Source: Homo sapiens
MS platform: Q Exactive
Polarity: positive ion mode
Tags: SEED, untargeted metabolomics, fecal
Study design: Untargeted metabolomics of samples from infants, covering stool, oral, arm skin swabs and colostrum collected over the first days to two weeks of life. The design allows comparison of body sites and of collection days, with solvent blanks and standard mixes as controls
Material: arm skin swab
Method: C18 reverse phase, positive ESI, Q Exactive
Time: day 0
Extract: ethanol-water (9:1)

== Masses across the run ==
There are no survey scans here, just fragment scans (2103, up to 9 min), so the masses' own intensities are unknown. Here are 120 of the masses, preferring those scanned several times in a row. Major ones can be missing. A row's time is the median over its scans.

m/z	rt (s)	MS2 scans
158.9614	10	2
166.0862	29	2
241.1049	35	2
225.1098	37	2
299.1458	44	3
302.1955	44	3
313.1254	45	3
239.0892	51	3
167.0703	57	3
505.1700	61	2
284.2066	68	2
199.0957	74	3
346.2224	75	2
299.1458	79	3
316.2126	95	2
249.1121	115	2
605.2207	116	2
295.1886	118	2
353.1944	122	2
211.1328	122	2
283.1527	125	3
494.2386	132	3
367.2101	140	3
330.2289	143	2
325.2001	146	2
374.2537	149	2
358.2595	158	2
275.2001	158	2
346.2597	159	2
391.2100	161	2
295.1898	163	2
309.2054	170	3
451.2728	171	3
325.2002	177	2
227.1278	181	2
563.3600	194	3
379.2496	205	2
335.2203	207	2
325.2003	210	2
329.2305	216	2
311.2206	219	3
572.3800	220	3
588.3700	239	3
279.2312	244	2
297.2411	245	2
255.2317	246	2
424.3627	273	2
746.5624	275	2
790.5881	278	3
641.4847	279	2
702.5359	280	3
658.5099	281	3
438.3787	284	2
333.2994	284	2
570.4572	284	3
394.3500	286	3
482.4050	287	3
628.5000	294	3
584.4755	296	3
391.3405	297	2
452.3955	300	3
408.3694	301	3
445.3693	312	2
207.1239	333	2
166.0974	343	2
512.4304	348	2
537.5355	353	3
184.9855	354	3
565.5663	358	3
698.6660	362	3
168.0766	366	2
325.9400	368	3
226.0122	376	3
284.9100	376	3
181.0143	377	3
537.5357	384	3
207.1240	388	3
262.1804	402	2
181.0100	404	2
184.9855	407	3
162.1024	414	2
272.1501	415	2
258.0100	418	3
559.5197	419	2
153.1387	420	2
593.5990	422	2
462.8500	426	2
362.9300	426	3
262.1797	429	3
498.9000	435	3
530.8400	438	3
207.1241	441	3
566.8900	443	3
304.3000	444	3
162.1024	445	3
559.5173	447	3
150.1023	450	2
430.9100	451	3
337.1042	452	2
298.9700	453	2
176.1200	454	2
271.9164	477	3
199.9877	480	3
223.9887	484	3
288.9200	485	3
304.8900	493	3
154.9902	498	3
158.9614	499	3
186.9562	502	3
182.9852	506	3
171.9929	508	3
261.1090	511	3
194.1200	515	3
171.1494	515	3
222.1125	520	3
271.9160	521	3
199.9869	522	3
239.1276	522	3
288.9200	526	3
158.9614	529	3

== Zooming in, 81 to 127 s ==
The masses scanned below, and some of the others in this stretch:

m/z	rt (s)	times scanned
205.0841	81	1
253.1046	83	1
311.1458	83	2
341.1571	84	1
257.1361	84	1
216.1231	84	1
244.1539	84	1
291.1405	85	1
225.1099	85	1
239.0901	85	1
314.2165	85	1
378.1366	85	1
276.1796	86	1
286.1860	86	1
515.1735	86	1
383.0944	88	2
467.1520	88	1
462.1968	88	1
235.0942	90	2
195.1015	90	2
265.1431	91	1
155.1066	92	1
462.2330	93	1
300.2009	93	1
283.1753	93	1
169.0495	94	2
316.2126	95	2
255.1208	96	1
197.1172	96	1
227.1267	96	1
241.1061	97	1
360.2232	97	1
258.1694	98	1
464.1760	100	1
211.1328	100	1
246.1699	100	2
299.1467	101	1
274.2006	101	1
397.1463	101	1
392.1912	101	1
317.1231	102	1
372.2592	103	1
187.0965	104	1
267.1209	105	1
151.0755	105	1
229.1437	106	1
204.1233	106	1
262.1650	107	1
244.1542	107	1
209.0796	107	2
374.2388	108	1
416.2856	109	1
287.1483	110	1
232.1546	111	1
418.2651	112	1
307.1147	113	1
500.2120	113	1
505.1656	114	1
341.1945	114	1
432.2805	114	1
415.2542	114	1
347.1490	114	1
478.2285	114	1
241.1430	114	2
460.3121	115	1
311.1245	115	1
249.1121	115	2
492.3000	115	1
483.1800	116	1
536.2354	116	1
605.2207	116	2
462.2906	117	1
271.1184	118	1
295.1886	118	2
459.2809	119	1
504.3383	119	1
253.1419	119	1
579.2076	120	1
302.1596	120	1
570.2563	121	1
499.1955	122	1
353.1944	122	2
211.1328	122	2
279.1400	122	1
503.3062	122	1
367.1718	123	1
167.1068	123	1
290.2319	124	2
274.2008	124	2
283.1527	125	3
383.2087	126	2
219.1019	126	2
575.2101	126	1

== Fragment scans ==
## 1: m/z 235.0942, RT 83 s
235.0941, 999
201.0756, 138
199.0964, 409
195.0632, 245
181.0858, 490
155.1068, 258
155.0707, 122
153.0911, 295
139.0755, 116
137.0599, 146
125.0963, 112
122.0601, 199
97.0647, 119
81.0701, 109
Ion C11H16NaO4+, likely [M+Na]+ of C11H16O4; structure open. A better scan would help confirm this. Confidence 0.84.
Peak formulas, by exact mass: 81.0701: C6H9+; 97.0647: C6H9O+; 137.0599: C8H9O2+ loss of C3H7NaO2; 139.0755: C8H11O2+ loss of C3H5NaO2; 153.0911: C9H13O2+ loss of C2H3NaO2; 155.0707: C8H11O3+ loss of C3H5NaO; 155.1068: C9H15O2+ loss of C2HNaO2; 181.0858: C10H13O3+ loss of CH3NaO; 195.0632: C8H12NaO4+ loss of C3H4; 199.0964: C10H15O4+ loss of CHNa; 235.0941: C11H16NaO4+ (precursor)

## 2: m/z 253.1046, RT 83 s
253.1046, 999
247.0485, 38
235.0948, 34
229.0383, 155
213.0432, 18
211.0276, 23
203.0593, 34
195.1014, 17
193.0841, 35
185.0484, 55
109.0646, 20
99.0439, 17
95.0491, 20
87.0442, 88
Ion C11H18NaO5+, likely [M+Na]+ of C11H18O5; structure open.

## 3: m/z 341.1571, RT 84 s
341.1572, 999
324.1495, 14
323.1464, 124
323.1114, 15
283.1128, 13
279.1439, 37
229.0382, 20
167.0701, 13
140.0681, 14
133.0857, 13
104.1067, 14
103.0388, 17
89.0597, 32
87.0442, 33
Mass differences fit H2O to 323.1464. Small ions: 104.1067 C5H14NO+, 103.0388 C4H7O3+, 89.0597 C4H9O2+, 87.0442 C4H7O2+. Candidate ion formulas, none certain: C12H25N2O9+ 0.22. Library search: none.

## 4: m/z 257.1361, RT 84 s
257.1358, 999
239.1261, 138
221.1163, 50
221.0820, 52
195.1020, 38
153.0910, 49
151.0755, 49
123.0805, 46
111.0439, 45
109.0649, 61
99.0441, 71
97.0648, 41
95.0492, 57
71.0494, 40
Best ion formula, uncertain: C11H22NaO5+. A better scan would help confirm this. Confidence 0.56.
Peak formulas, by exact mass: 71.0494: C4H7O+; 95.0492: C6H7O+; 97.0648: C6H9O+; 99.0441: C5H7O2+; 109.0649: C7H9O+; 111.0439: C6H7O2+; 151.0755: C9H11O2+; 153.0910: C9H13O2+; 239.1261: C11H20NaO4+ loss of H2O; 257.1358: C11H22NaO5+ (precursor)

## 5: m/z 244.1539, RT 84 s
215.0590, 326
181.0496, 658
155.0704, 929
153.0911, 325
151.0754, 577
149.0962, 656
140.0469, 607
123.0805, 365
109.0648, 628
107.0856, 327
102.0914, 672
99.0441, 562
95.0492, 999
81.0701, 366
Best ion formula, uncertain: C12H22NO4+. Confidence 0.81.
Peak formulas, by exact mass: 81.0701: C6H9+; 95.0492: C6H7O+; 99.0441: C5H7O2+; 107.0856: C8H11+; 109.0648: C7H9O+; 140.0469: C7H8O3+•; 149.0962: C10H13O+; 151.0754: C9H11O2+; 153.0911: C9H13O2+ loss of C3H9NO2; 155.0704: C8H11O3+ loss of C4H11NO

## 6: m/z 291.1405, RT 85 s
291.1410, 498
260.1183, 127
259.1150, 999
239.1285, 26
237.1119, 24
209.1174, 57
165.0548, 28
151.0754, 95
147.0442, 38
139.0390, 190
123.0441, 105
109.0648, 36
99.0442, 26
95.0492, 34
Best ion formula, uncertain: C11H24NaO7+. This ion alone may not settle the call. Confidence 0.53.
Peak formulas, by exact mass: 123.0441: C7H7O2+; 139.0390: C7H7O3+; 151.0754: C9H11O2+; 259.1150: C10H20NaO6+ loss of CH4O; 291.1410: C11H24NaO7+ (precursor)

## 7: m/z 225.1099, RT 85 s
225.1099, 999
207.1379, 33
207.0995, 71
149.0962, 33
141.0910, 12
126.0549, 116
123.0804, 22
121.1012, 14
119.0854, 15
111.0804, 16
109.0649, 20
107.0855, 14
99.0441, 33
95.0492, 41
Ion C10H18NaO4+, likely [M+Na]+ of C10H18O4; structure open. A better scan would help confirm this. Confidence 0.77.
Peak formulas, by exact mass: 95.0492: C6H7O+; 99.0441: C5H7O2+; 107.0855: C8H11+; 109.0649: C7H9O+; 111.0804: C7H11O+; 119.0854: C9H11+; 141.0910: C8H13O2+ loss of C2H5NaO2; 149.0962: C10H13O+; 207.0995: C10H16NaO3+ loss of H2O; 225.1099: C10H18NaO4+ (precursor)
Possible structures for C10H18O4 [M+Na]+ (probability): 0.10 Sebacic acid, O=C(O)CCCCCCCCC(=O)O; 0.90 none of these

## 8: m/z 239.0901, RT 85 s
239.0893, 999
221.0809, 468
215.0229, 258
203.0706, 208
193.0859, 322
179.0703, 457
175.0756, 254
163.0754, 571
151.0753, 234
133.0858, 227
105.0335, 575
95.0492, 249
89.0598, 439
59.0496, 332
Mass differences fit H2O to 221.0809, CH2O2 to 193.0859, C2H4O2 to 179.0703. Candidate ion formulas, none certain: C12H15O5+ 0.88. If right, neutral C12H14O5, [M+H]+. Under C12H15O5+: fragment formulas: 221.0809 C12H13O4+, 203.0706 C12H11O3+, 193.0859 C11H13O3+, 179.0703 C10H11O3+, 175.0756 C11H11O2+, 163.0754 C10H11O2+, 151.0753 C9H11O2+, 105.0335 C7H5O+, 95.0492 C6H7O+, 89.0598 C4H9O2+, 59.0496 C3H7O+. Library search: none.

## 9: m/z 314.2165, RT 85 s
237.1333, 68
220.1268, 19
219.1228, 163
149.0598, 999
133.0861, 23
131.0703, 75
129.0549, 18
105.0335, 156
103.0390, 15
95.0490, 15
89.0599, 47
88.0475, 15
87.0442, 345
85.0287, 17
Best ion formula, uncertain: C13H32NO7+. This ion alone may not settle the call. Confidence 0.63.
Peak formulas, by exact mass: 87.0442: C4H7O2+; 89.0599: C4H9O2+; 105.0335: C7H5O+; 131.0703: C6H11O3+; 149.0598: C9H9O2+; 219.1228: C10H19O5+; 237.1333: C10H21O6+

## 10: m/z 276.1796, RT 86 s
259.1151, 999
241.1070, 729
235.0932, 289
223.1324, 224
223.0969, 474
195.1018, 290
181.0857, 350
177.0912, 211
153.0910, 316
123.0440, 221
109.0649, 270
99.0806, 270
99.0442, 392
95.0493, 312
Best ion formula, uncertain: C13H26NO5+. This ion alone may not settle the call. Confidence 0.60.
Peak formulas, by exact mass: 95.0493: C6H7O+; 99.0442: C5H7O2+; 99.0806: C6H11O+; 109.0649: C7H9O+; 123.0440: C7H7O2+; 177.0912: C11H13O2+; 181.0857: C10H13O3+; 195.1018: C11H15O3+; 223.1324: C13H19O3+ loss of 2 H2O + NH3

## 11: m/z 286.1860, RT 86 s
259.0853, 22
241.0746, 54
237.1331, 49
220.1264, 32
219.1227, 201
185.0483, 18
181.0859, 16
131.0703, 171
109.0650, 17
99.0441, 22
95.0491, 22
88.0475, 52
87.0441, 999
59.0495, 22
Best ion formula, uncertain: C11H28NO7+. A better scan would help confirm this. Confidence 0.68.
Peak formulas, by exact mass: 87.0441: C4H7O2+; 131.0703: C6H11O3+; 219.1227: C10H19O5+; 237.1331: C10H21O6+
Possible structures for C11H24O7 [M+NH4]+ (probability): 0.10 COC(O)COCCOCCOCCOCCO; 0.90 none of these

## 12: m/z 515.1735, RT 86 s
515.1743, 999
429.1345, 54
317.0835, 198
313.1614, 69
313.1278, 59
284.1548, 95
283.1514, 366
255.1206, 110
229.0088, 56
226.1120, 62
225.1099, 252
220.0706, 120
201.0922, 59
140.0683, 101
Best ion formula, uncertain: C21H32NaO13+. A better scan would help confirm this. Confidence 0.68.
Peak formulas, by exact mass: 201.0922: C13H13O2+; 220.0706: C10H13NaO4+•; 225.1099: C10H18NaO4+; 255.1206: C11H20NaO5+; 283.1514: C13H24NaO5+; 313.1614: C14H26NaO6+; 317.0835: C11H18NaO9+; 429.1345: C17H26NaO11+ loss of C4H6O2; 515.1743: C21H32NaO13+ (precursor)

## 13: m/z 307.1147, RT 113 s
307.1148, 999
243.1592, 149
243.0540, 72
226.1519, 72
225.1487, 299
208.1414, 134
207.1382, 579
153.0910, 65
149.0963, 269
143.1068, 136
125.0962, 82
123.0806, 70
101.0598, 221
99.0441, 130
Best ion formula, uncertain: C14H20NaO6+. This ion alone may not settle the call. Confidence 0.73.
Peak formulas, by exact mass: 99.0441: C5H7O2+; 101.0598: C5H9O2+; 143.1068: C8H15O2+; 149.0963: C10H13O+; 153.0910: C9H13O2+; 307.1148: C14H20NaO6+ (precursor)

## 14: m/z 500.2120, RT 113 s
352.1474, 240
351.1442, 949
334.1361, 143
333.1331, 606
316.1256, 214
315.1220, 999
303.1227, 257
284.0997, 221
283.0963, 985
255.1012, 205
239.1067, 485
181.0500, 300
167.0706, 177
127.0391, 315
Ion C23H34NO11+, likely [M+NH4]+ of C23H30O11; structure open. Confidence 0.93.
Peak formulas, by exact mass: 127.0391: C6H7O3+; 167.0706: C9H11O3+; 181.0500: C9H9O4+; 239.1067: C16H15O2+; 255.1012: C16H15O3+; 303.1227: C17H19O5+; 333.1331: C18H21O6+; 351.1442: C18H23O7+

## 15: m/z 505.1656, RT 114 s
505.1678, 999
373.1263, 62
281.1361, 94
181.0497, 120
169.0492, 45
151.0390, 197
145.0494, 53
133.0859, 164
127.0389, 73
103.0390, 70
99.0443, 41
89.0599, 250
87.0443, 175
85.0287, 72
Comes out with scan 14, and the two masses fit one molecule, C23H30O11, as [M+NH4]+ there and [M+Na]+ here. The ion is then C23H30NaO11+.
Peak formulas, by exact mass: 85.0287: C4H5O2+; 87.0443: C4H7O2+; 89.0599: C4H9O2+; 99.0443: C5H7O2+; 103.0390: C4H7O3+; 127.0389: C6H7O3+; 133.0859: C6H13O3+; 145.0494: C6H9O4+; 151.0390: C8H7O3+; 169.0492: C8H9O4+; 181.0497: C9H9O4+; 281.1361: C13H22NaO5+; 373.1263: C18H22NaO7+; 505.1678: C23H30NaO11+ (precursor)

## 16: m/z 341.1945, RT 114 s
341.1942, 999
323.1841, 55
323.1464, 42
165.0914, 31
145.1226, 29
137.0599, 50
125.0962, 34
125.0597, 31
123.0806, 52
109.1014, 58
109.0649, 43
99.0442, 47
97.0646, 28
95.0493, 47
Best ion formula, uncertain: C18H29O6+. Confidence 0.62.
Peak formulas, by exact mass: 95.0493: C6H7O+; 97.0646: C6H9O+; 99.0442: C5H7O2+; 109.0649: C7H9O+; 109.1014: C8H13+; 125.0597: C7H9O2+; 137.0599: C8H9O2+; 145.1226: C8H17O2+; 165.0914: C10H13O2+; 323.1841: C18H27O5+ loss of H2O; 341.1942: C18H29O6+ (precursor)

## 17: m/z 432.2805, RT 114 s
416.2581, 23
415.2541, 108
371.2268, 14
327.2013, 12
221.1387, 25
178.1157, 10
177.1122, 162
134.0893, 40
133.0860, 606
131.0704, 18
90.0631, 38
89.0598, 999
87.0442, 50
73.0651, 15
[M+NH4]+ of C18H38O10, probably Nonaethylene glycol, OCCOCCOCCOCCOCCOCCOCCOCCOCCO. Confidence 0.88. Likely class: Organooxygen compounds.
Peak formulas, by exact mass: 87.0442: C4H7O2+; 89.0598: C4H9O2+ from *CCOCCO; 133.0860: C6H13O3+ from *CCOCCOCCO; 177.1122: C8H17O4+ from *CCOCCOCCOCCO; 415.2541: C18H39O10+ loss of NH3
Possible structures for C18H38O10 [M+NH4]+ (probability): 0.88 Nonaethylene glycol, OCCOCCOCCOCCOCCOCCOCCOCCOCCO; 0.12 none of these

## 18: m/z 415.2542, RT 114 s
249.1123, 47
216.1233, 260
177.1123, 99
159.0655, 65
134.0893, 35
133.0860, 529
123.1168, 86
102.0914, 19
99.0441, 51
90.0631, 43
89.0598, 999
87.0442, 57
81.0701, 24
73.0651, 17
Appears at about the same time as scan 17, and the two masses fit one molecule, C18H38O10, as [M+NH4]+ there and [M+H]+ here. [M+H]+ of C18H38O10, probably Nonaethylene glycol, OCCOCCOCCOCCOCCOCCOCCOCCOCCO. Confidence 0.89.
Peak formulas, by exact mass: 87.0442: C4H7O2+; 89.0598: C4H9O2+ from *CCOCCO; 99.0441: C5H7O2+; 123.1168: C9H15+; 133.0860: C6H13O3+ from *CCOCCOCCO; 159.0655: C7H11O4+; 177.1123: C8H17O4+ from *CCOCCOCCOCCO
Possible structures for C18H38O10 [M+H]+ (probability): 0.89 Nonaethylene glycol, OCCOCCOCCOCCOCCOCCOCCOCCOCCO; 0.11 none of these

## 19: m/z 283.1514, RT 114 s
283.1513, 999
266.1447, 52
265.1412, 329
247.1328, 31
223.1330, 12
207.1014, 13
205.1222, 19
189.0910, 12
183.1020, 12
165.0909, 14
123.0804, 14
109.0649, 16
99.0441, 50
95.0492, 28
Ion C13H24NaO5+, likely [M+Na]+ of C13H24O5; structure open. Confidence 0.77.
Peak formulas, by exact mass: 95.0492: C6H7O+; 99.0441: C5H7O2+; 109.0649: C7H9O+; 165.0909: C10H13O2+; 205.1222: C13H17O2+; 265.1412: C13H22NaO4+ loss of H2O; 283.1513: C13H24NaO5+ (precursor)

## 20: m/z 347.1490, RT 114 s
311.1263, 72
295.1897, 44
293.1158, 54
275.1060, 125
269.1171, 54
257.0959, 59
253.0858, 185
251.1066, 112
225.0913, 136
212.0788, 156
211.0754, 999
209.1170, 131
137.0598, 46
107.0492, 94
[M+H]+ of C19H22O6; a weak lead is Oc1ccc2cc1-c1cc(ccc1O)CC(O)C(O)CC(O)C(O)C2 or something close to it. Confidence 0.51.
Peak formulas, by exact mass: 107.0492: C7H7O+; 137.0598: C8H9O2+; 209.1170: C12H17O3+; 211.0754: C14H11O2+; 225.0913: C15H13O2+; 251.1066: C17H15O2+; 253.0858: C16H13O3+; 257.0959: C19H13O+; 269.1171: C17H17O3+ loss of C2H6O3; 275.1060: C19H15O2+; 293.1158: C19H17O3+ loss of 3 H2O; 311.1263: C19H19O4+ loss of 2 H2O
Possible structures for C19H22O6 [M+H]+ (probability): 0.35 Oc1ccc2cc1-c1cc(ccc1O)CC(O)C(O)CC(O)C(O)C2; 0.10 Oc1ccc2cc1-c1cc(ccc1O)CC(O)C(O)C(O)CC(O)C2; 0.55 none of these

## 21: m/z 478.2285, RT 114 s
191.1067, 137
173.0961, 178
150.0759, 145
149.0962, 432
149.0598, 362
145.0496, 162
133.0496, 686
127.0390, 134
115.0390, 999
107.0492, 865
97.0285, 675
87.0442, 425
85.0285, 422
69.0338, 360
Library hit: CC(CCc1ccc(O)cc1)OC1OC(COC2OCC(O)(CO)C2O)C(O)C(O)C1O; C21H32O11; [M+NH4]+. Regioisomers cannot be ruled out by MS2.
Peak formulas, by exact mass: 69.0338: C4H5O+; 85.0285: C4H5O2+; 87.0442: C4H7O2+; 97.0285: C5H5O2+; 107.0492: C7H7O+; 115.0390: C5H7O3+; 127.0390: C6H7O3+; 133.0496: C5H9O4+; 145.0496: C6H9O4+; 149.0598: C9H9O2+; 149.0962: C10H13O+; 150.0759: C5H12NO4+; 173.0961: C12H13O+; 191.1067: C12H15O2+

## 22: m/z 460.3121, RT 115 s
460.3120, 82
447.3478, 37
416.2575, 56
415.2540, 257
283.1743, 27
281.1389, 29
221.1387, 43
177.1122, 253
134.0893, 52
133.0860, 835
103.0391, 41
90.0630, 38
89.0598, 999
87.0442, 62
Tentatively PEG-10EO, CCOCCOCCOCCOCCOCCOCCOCCOCCOCCO (C20H42O10, [M+NH4]+). Confidence 0.55.
Peak formulas, by exact mass: 87.0442: C4H7O2+; 89.0598: C4H9O2+; 103.0391: C4H7O3+; 133.0860: C6H13O3+; 177.1122: C8H17O4+; 221.1387: C10H21O5+; 415.2540: C18H39O10+ loss of C2H7N; 460.3120: C20H46NO10+ (precursor)
Possible structures for C20H42O10 [M+NH4]+ (probability): 0.55 PEG-10EO, CCOCCOCCOCCOCCOCCOCCOCCOCCOCCO; 0.45 none of these

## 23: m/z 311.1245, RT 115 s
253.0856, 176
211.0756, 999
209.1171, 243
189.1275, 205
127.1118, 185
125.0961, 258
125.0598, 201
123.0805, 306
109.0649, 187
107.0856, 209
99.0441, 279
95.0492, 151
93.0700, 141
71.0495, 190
Small ions: 107.0856 C8H11+, 93.0700 C7H9+. Candidate ion formulas, none certain: C17H20NaO4+ 0.12. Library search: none.

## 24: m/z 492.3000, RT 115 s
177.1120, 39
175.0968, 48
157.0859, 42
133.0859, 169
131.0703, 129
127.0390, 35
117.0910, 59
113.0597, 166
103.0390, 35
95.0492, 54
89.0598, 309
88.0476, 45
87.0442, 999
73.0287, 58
[M+NH4]+ of C20H42O12; a weak lead is OCCOCCOCCOCCOCCOOCCOCCOCCOCCOCCO or something close to it. Confidence 0.52.
Peak formulas, by exact mass: 73.0287: C3H5O2+; 87.0442: C4H7O2+; 89.0598: C4H9O2+; 95.0492: C6H7O+; 113.0597: C6H9O2+; 117.0910: C6H13O2+; 131.0703: C6H11O3+; 133.0859: C6H13O3+; 157.0859: C8H13O3+; 175.0968: C8H15O4+
Possible structures for C20H42O12 [M+NH4]+ (probability): 0.20 OCCOCCOCCOCCOCCOOCCOCCOCCOCCOCCO; 0.80 none of these

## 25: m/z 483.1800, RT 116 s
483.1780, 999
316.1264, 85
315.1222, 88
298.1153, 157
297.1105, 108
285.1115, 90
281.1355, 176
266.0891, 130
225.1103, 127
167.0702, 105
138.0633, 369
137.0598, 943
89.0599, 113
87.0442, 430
Comes out with scan 21, and the two masses fit one molecule, C21H32O11, as [M+NH4]+ there and [M+Na]+ here. Going by this scan only: Small ions: 89.0599 C4H9O2+, 87.0442 C4H7O2+. Formula: undetermined. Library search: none.

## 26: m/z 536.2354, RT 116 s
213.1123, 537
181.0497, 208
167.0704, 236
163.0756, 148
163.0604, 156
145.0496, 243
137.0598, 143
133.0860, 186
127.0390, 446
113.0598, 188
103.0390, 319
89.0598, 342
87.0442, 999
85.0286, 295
Ion C23H38NO13+, likely [M+NH4]+ of C23H34O13; structure open. Confidence 0.85.
Peak formulas, by exact mass: 85.0286: C4H5O2+; 87.0442: C4H7O2+; 89.0598: C4H9O2+; 103.0390: C4H7O3+; 113.0598: C6H9O2+; 127.0390: C6H7O3+; 133.0860: C6H13O3+; 137.0598: C8H9O2+; 145.0496: C6H9O4+; 163.0604: C6H11O5+; 163.0756: C10H11O2+; 167.0704: C9H11O3+; 181.0497: C9H9O4+; 213.1123: C11H17O4+

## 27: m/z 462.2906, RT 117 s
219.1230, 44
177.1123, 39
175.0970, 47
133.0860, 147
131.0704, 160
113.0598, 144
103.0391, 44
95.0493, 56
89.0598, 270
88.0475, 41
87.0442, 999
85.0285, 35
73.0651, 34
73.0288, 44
Ion C19H44NO11+, likely [M+NH4]+ of C19H40O11; structure open. Confidence 0.75.
Peak formulas, by exact mass: 73.0288: C3H5O2+; 87.0442: C4H7O2+; 89.0598: C4H9O2+; 95.0493: C6H7O+; 103.0391: C4H7O3+; 113.0598: C6H9O2+; 131.0704: C6H11O3+; 133.0860: C6H13O3+; 175.0970: C8H15O4+; 219.1230: C10H19O5+
Possible structures for C19H40O11 [M+NH4]+ (probability): 0.18 COC(O)COCCOCCOCCOCCOCCOCCOCCOCCO; 0.05 OCCOCCOCCOCCOCCOCCOCCOCCOCCOCO; 0.77 none of these

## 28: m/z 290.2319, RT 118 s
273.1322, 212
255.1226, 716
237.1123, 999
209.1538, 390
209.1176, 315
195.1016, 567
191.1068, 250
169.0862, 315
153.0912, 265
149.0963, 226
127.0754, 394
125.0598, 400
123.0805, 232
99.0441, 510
Best ion formula, uncertain: C15H32NO4+. Confidence 0.61.
Peak formulas, by exact mass: 99.0441: C5H7O2+; 125.0598: C7H9O2+; 127.0754: C7H11O2+; 149.0963: C10H13O+; 153.0912: C9H13O2+; 209.1538: C13H21O2+

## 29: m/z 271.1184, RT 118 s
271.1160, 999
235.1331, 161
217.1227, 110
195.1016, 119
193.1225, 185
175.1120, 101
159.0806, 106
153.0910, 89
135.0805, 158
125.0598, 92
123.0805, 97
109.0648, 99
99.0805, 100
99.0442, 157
Best ion formula, uncertain: C13H19O6+. The call may need more than this one scan. Confidence 0.65.
Peak formulas, by exact mass: 99.0442: C5H7O2+; 99.0805: C6H11O+; 109.0648: C7H9O+; 125.0598: C7H9O2+; 135.0805: C9H11O+; 153.0910: C9H13O2+; 159.0806: C11H11O+; 175.1120: C12H15O+ loss of CH4O5; 193.1225: C12H17O2+ loss of CH2O4; 195.1016: C11H15O3+ loss of C2H4O3; 271.1160: C13H19O6+ (precursor)

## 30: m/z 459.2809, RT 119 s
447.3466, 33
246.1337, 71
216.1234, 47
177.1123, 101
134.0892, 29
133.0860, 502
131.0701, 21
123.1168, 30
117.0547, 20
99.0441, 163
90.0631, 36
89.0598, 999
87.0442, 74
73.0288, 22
[M+H]+ of C20H42O11, probably decaethylene glycol, OCCOCCOCCOCCOCCOCCOCCOCCOCCOCCO. Confidence 0.76.
Peak formulas, by exact mass: 87.0442: C4H7O2+; 89.0598: C4H9O2+ from *CCOCCO; 99.0441: C5H7O2+; 133.0860: C6H13O3+ from *CCOCCOCCO; 177.1123: C8H17O4+ from *CCOCCOCCOCCO
Possible structures for C20H42O11 [M+H]+ (probability): 0.76 decaethylene glycol, OCCOCCOCCOCCOCCOCCOCCOCCOCCOCCO; 0.24 none of these

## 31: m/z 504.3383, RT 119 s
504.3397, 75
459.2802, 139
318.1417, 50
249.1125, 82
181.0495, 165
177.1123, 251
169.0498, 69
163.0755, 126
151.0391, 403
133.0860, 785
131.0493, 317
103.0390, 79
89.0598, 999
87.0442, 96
Tentatively CCOCCOCCOCCOCCOCCOCCOCCOCCOCCOCCO (C22H46O11, [M+NH4]+). Confidence 0.58.
Peak formulas, by exact mass: 87.0442: C4H7O2+; 89.0598: C4H9O2+; 103.0390: C4H7O3+; 131.0493: C9H7O+; 133.0860: C6H13O3+; 151.0391: C8H7O3+; 163.0755: C10H11O2+; 169.0498: C8H9O4+; 177.1123: C8H17O4+; 181.0495: C9H9O4+; 249.1125: C14H17O4+; 318.1417: C10H24NO10+; 459.2802: C20H43O11+ loss of C2H7N; 504.3397: C22H50NO11+ (precursor)
Possible structures for C22H46O11 [M+NH4]+ (probability): 0.58 CCOCCOCCOCCOCCOCCOCCOCCOCCOCCOCCO; 0.03 OCCOCCOCCOCCOCCCCOCCOCCOCCOCCOCCO; 0.39 none of these

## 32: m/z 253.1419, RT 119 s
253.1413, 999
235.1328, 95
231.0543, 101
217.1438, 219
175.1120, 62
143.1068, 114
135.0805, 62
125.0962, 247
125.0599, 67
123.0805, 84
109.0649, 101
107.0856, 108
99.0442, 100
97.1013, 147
Candidate ion formulas, none certain: C14H21O4+ 0.77. If right, neutral C14H20O4, [M+H]+. Under C14H21O4+: fragments: 235.1328 C14H19O3+, 175.1120 C12H15O+, 143.1068 C8H15O2+, 135.0805 C9H11O+, 125.0599 C7H9O2+, 109.0649 C7H9O+, 107.0856 C8H11+, 99.0442 C5H7O2+, 97.1013 C7H13+. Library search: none. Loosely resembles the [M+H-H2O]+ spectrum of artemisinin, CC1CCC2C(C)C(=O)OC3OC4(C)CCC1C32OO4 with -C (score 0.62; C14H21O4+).

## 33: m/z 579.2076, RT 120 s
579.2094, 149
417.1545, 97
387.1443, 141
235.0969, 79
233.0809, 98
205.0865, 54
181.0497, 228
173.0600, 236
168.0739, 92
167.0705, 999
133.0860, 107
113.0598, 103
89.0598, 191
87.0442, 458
Best ion formula, uncertain: C28H35O13+. Confidence 0.58.
Peak formulas, by exact mass: 87.0442: C4H7O2+; 89.0598: C4H9O2+; 113.0598: C6H9O2+; 133.0860: C6H13O3+; 167.0705: C9H11O3+; 173.0600: C11H9O2+; 181.0497: C9H9O4+; 205.0865: C12H13O3+; 233.0809: C13H13O4+; 235.0969: C13H15O4+; 387.1443: C21H23O7+; 417.1545: C22H25O8+; 579.2094: C28H35O13+ (precursor)

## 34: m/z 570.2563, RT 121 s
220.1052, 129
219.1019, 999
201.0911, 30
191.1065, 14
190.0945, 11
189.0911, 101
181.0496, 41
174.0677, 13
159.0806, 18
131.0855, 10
[M+NH4]+ of C27H36O12; a weak lead is 5'-Methoxyisolariciresinol 3alpha-O-beta-glucopyranoside, COc1cc2c(cc1O)C(c1cc(OC)c(O)c(OC)c1)C(COC1OC(CO)C(O)C(O)C1O)C(CO)C2 or something close to it. Confidence 0.53.
Peak formulas, by exact mass: 181.0496: C9H9O4+; 189.0911: C12H13O2+; 219.1019: C13H15O3+
Possible structures for C27H36O12 [M+NH4]+ (probability): 0.18 5'-Methoxyisolariciresinol 3alpha-O-beta-glucopyranoside, COc1cc2c(cc1O)C(c1cc(OC)c(O)c(OC)c1)C(COC1OC(CO)C(O)C(O)C1O)C(CO)C2; 0.13 Lyoniside, COc1cc(C2c3c(cc(OC)c(O)c3OC)CC(CO)C2COC2OCC(O)C(O)C2O)cc(OC)c1O; 0.69 none of these

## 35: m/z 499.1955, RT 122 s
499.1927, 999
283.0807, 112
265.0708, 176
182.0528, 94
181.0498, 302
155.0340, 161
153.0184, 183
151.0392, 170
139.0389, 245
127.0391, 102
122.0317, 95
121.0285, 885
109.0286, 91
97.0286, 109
Best ion formula, uncertain: C25H32NaO9+. This ion alone may not settle the call. Confidence 0.61.
Peak formulas, by exact mass: 97.0286: C5H5O2+; 109.0286: C6H5O2+; 121.0285: C7H5O2+; 127.0391: C6H7O3+; 139.0389: C7H7O3+; 151.0392: C8H7O3+; 153.0184: C7H5O4+; 155.0340: C7H7O4+; 181.0498: C9H9O4+; 265.0708: C13H13O6+; 499.1927: C25H32NaO9+ (precursor)

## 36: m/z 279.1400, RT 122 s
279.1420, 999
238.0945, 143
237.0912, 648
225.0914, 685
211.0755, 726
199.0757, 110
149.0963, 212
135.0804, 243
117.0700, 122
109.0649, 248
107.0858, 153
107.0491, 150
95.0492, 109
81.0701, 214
Small ions: 117.0700 C9H9+, 107.0858 C8H11+, 81.0701 C6H9+. Formula: undetermined. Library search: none.

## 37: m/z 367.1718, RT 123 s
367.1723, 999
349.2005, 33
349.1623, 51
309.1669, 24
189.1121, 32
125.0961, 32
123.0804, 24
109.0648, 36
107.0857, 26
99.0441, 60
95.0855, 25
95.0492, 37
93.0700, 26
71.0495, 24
Best ion formula, uncertain: C17H28NaO7+. A better scan would help confirm this. Confidence 0.68.
Peak formulas, by exact mass: 71.0495: C4H7O+; 93.0700: C7H9+; 95.0492: C6H7O+; 95.0855: C7H11+; 99.0441: C5H7O2+; 107.0857: C8H11+; 109.0648: C7H9O+; 189.1121: C9H17O4+; 309.1669: C15H26NaO5+ loss of C2H2O2; 349.1623: C17H26NaO6+ loss of H2O; 367.1723: C17H28NaO7+ (precursor)

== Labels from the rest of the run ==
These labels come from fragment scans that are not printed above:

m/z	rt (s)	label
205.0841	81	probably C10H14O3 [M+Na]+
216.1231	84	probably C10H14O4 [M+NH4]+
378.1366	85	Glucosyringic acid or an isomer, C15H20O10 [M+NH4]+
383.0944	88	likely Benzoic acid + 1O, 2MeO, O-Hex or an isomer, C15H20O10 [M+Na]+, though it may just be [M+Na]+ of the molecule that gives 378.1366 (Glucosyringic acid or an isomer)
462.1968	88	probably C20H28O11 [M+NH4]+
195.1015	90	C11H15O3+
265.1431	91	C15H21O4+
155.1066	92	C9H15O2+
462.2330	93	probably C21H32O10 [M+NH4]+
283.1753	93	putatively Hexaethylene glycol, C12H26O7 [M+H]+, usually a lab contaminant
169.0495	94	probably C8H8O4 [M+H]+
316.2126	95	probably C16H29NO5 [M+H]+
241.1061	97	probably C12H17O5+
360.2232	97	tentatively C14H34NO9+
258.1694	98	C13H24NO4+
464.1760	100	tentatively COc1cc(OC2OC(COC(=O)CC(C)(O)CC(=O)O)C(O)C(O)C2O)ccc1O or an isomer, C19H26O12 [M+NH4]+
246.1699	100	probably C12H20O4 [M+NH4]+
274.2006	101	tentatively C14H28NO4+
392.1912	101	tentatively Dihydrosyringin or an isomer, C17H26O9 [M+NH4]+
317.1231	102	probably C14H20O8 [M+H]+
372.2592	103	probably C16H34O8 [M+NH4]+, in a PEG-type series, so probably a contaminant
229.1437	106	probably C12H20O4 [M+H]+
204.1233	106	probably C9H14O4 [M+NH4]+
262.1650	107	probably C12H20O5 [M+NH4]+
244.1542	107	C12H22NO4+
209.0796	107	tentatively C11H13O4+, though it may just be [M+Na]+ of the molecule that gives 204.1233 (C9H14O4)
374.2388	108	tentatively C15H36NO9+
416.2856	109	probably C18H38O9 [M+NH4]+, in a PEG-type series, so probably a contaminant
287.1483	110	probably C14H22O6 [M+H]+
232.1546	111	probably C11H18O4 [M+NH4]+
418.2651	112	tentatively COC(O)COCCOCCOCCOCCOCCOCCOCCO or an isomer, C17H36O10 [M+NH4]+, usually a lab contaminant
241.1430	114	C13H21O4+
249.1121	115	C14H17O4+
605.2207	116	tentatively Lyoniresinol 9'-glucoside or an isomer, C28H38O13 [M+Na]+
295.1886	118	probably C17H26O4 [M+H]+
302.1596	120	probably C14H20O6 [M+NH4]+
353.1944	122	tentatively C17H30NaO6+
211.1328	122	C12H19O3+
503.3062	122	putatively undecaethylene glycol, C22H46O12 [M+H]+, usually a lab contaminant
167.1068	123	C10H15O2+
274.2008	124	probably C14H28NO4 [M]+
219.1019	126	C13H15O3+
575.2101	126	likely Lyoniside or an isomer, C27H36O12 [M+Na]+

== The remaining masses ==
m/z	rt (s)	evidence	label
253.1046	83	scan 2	probably C11H18O5 [M+Na]+
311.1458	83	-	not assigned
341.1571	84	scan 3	not assigned
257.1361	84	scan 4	tentatively C11H22NaO5+
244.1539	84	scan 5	tentatively C12H22NO4+
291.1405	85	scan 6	tentatively C11H24NaO7+
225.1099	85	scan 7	probably C10H18O4 [M+Na]+
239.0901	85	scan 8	not assigned
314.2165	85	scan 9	tentatively C13H32NO7+
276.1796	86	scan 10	tentatively C13H26NO5+
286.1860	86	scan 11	tentatively C11H28NO7+
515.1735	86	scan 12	tentatively C21H32NaO13+
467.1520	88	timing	probably [M+Na]+ of the molecule that gives 462.1968 (C20H28O11)
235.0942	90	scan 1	probably C11H16O4 [M+Na]+
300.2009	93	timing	probably [M+NH4]+ of the molecule that gives 283.1753 (putatively Hexaethylene glycol), usually a lab contaminant
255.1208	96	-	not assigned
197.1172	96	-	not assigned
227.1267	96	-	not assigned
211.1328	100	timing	probably [M+H-H2O]+ of the molecule that gives 246.1699 (C12H20O4)
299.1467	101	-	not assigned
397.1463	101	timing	probably [M+Na]+ of the molecule that gives 392.1912 (tentatively Dihydrosyringin or an isomer)
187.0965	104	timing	probably [M+H]+ of the molecule that gives 204.1233 (C9H14O4)
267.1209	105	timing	probably [M+Na]+ of the molecule that gives 262.1650 (C12H20O5)
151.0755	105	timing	probably [M+H-2H2O]+ of the molecule that gives 204.1233 (C9H14O4)
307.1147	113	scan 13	tentatively C14H20NaO6+
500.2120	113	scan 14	probably C23H30O11 [M+NH4]+
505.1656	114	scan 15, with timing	probably C23H30O11 [M+Na]+, though it may just be [M+2Na-H]+ of the molecule that gives 478.2285 (C21H32O11)
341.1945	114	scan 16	tentatively C18H29O6+
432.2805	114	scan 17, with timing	probably [M+NH4]+ of the molecule that gives 415.2542 (likely Nonaethylene glycol), usually a lab contaminant
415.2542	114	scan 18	likely Nonaethylene glycol, C18H38O10 [M+H]+, usually a lab contaminant
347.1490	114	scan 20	tentatively Oc1ccc2cc1-c1cc(ccc1O)CC(O)C(O)CC(O)C(O)C2 or an isomer, C19H22O6 [M+H]+
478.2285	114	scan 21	putatively CC(CCc1ccc(O)cc1)OC1OC(COC2OCC(O)(CO)C2O)C(O)C(O)C1O or an isomer, C21H32O11 [M+NH4]+
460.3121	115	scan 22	tentatively PEG-10EO, C20H42O10 [M+NH4]+, usually a lab contaminant
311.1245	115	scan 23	not assigned
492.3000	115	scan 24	tentatively OCCOCCOCCOCCOCCOOCCOCCOCCOCCOCCO or an isomer, C20H42O12 [M+NH4]+, usually a lab contaminant
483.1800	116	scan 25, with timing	probably [M+Na]+ of the molecule that gives 478.2285 (C21H32O11)
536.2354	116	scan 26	probably C23H34O13 [M+NH4]+
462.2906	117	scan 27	probably C19H40O11 [M+NH4]+
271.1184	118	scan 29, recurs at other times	tentatively C13H19O6+ (perhaps background, or a peak's tail)
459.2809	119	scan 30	likely decaethylene glycol, C20H42O11 [M+H]+, usually a lab contaminant
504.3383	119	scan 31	tentatively CCOCCOCCOCCOCCOCCOCCOCCOCCOCCOCCO, C22H46O11 [M+NH4]+, usually a lab contaminant
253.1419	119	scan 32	not assigned
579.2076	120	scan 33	tentatively C28H35O13+
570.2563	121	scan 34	tentatively 5'-Methoxyisolariciresinol 3alpha-O-beta-glucopyranoside or an isomer, C27H36O12 [M+NH4]+
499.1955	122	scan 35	tentatively C25H32NaO9+
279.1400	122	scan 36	not assigned
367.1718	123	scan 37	tentatively C17H28NaO7+
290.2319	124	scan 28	tentatively C15H32NO4+
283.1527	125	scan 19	probably C13H24O5 [M+Na]+
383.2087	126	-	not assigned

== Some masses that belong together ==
- At 88 s, 2 masses probably come from one molecule, C20H28O11: 462.1968 [M+NH4]+ and 467.1520 [M+Na]+.
- At 93 s, 2 masses probably come from one molecule, putatively Hexaethylene glycol (C12H26O7), usually a lab contaminant: 283.1753 [M+H]+ and 300.2009 [M+NH4]+.
- At 100 s, 2 masses probably come from one molecule, C12H20O4: 246.1699 [M+NH4]+ and 211.1328 [M+H-H2O]+.
- At 101 s, 2 masses probably come from one molecule, tentatively Dihydrosyringin or an isomer (C17H26O9): 392.1912 [M+NH4]+ and 397.1463 [M+Na]+.
- At 106 s, 3 masses probably come from one molecule, C9H14O4: 204.1233 [M+NH4]+, 187.0965 [M+H]+ and 151.0755 [M+H-2H2O]+.
- At 107 s, 2 masses probably come from one molecule, C12H20O5: 262.1650 [M+NH4]+ and 267.1209 [M+Na]+.
- At 114 s, 2 masses probably come from one molecule, likely Nonaethylene glycol (C18H38O10), usually a lab contaminant: 415.2542 [M+H]+ and 432.2805 [M+NH4]+.
- At 114 s, 2 masses probably come from one molecule, putatively CC(CCc1ccc(O)cc1)OC1OC(COC2OCC(O)(CO)C2O)C(O)C(O)C1O or an isomer (C21H32O11): 478.2285 [M+NH4]+ and 483.1800 [M+Na]+.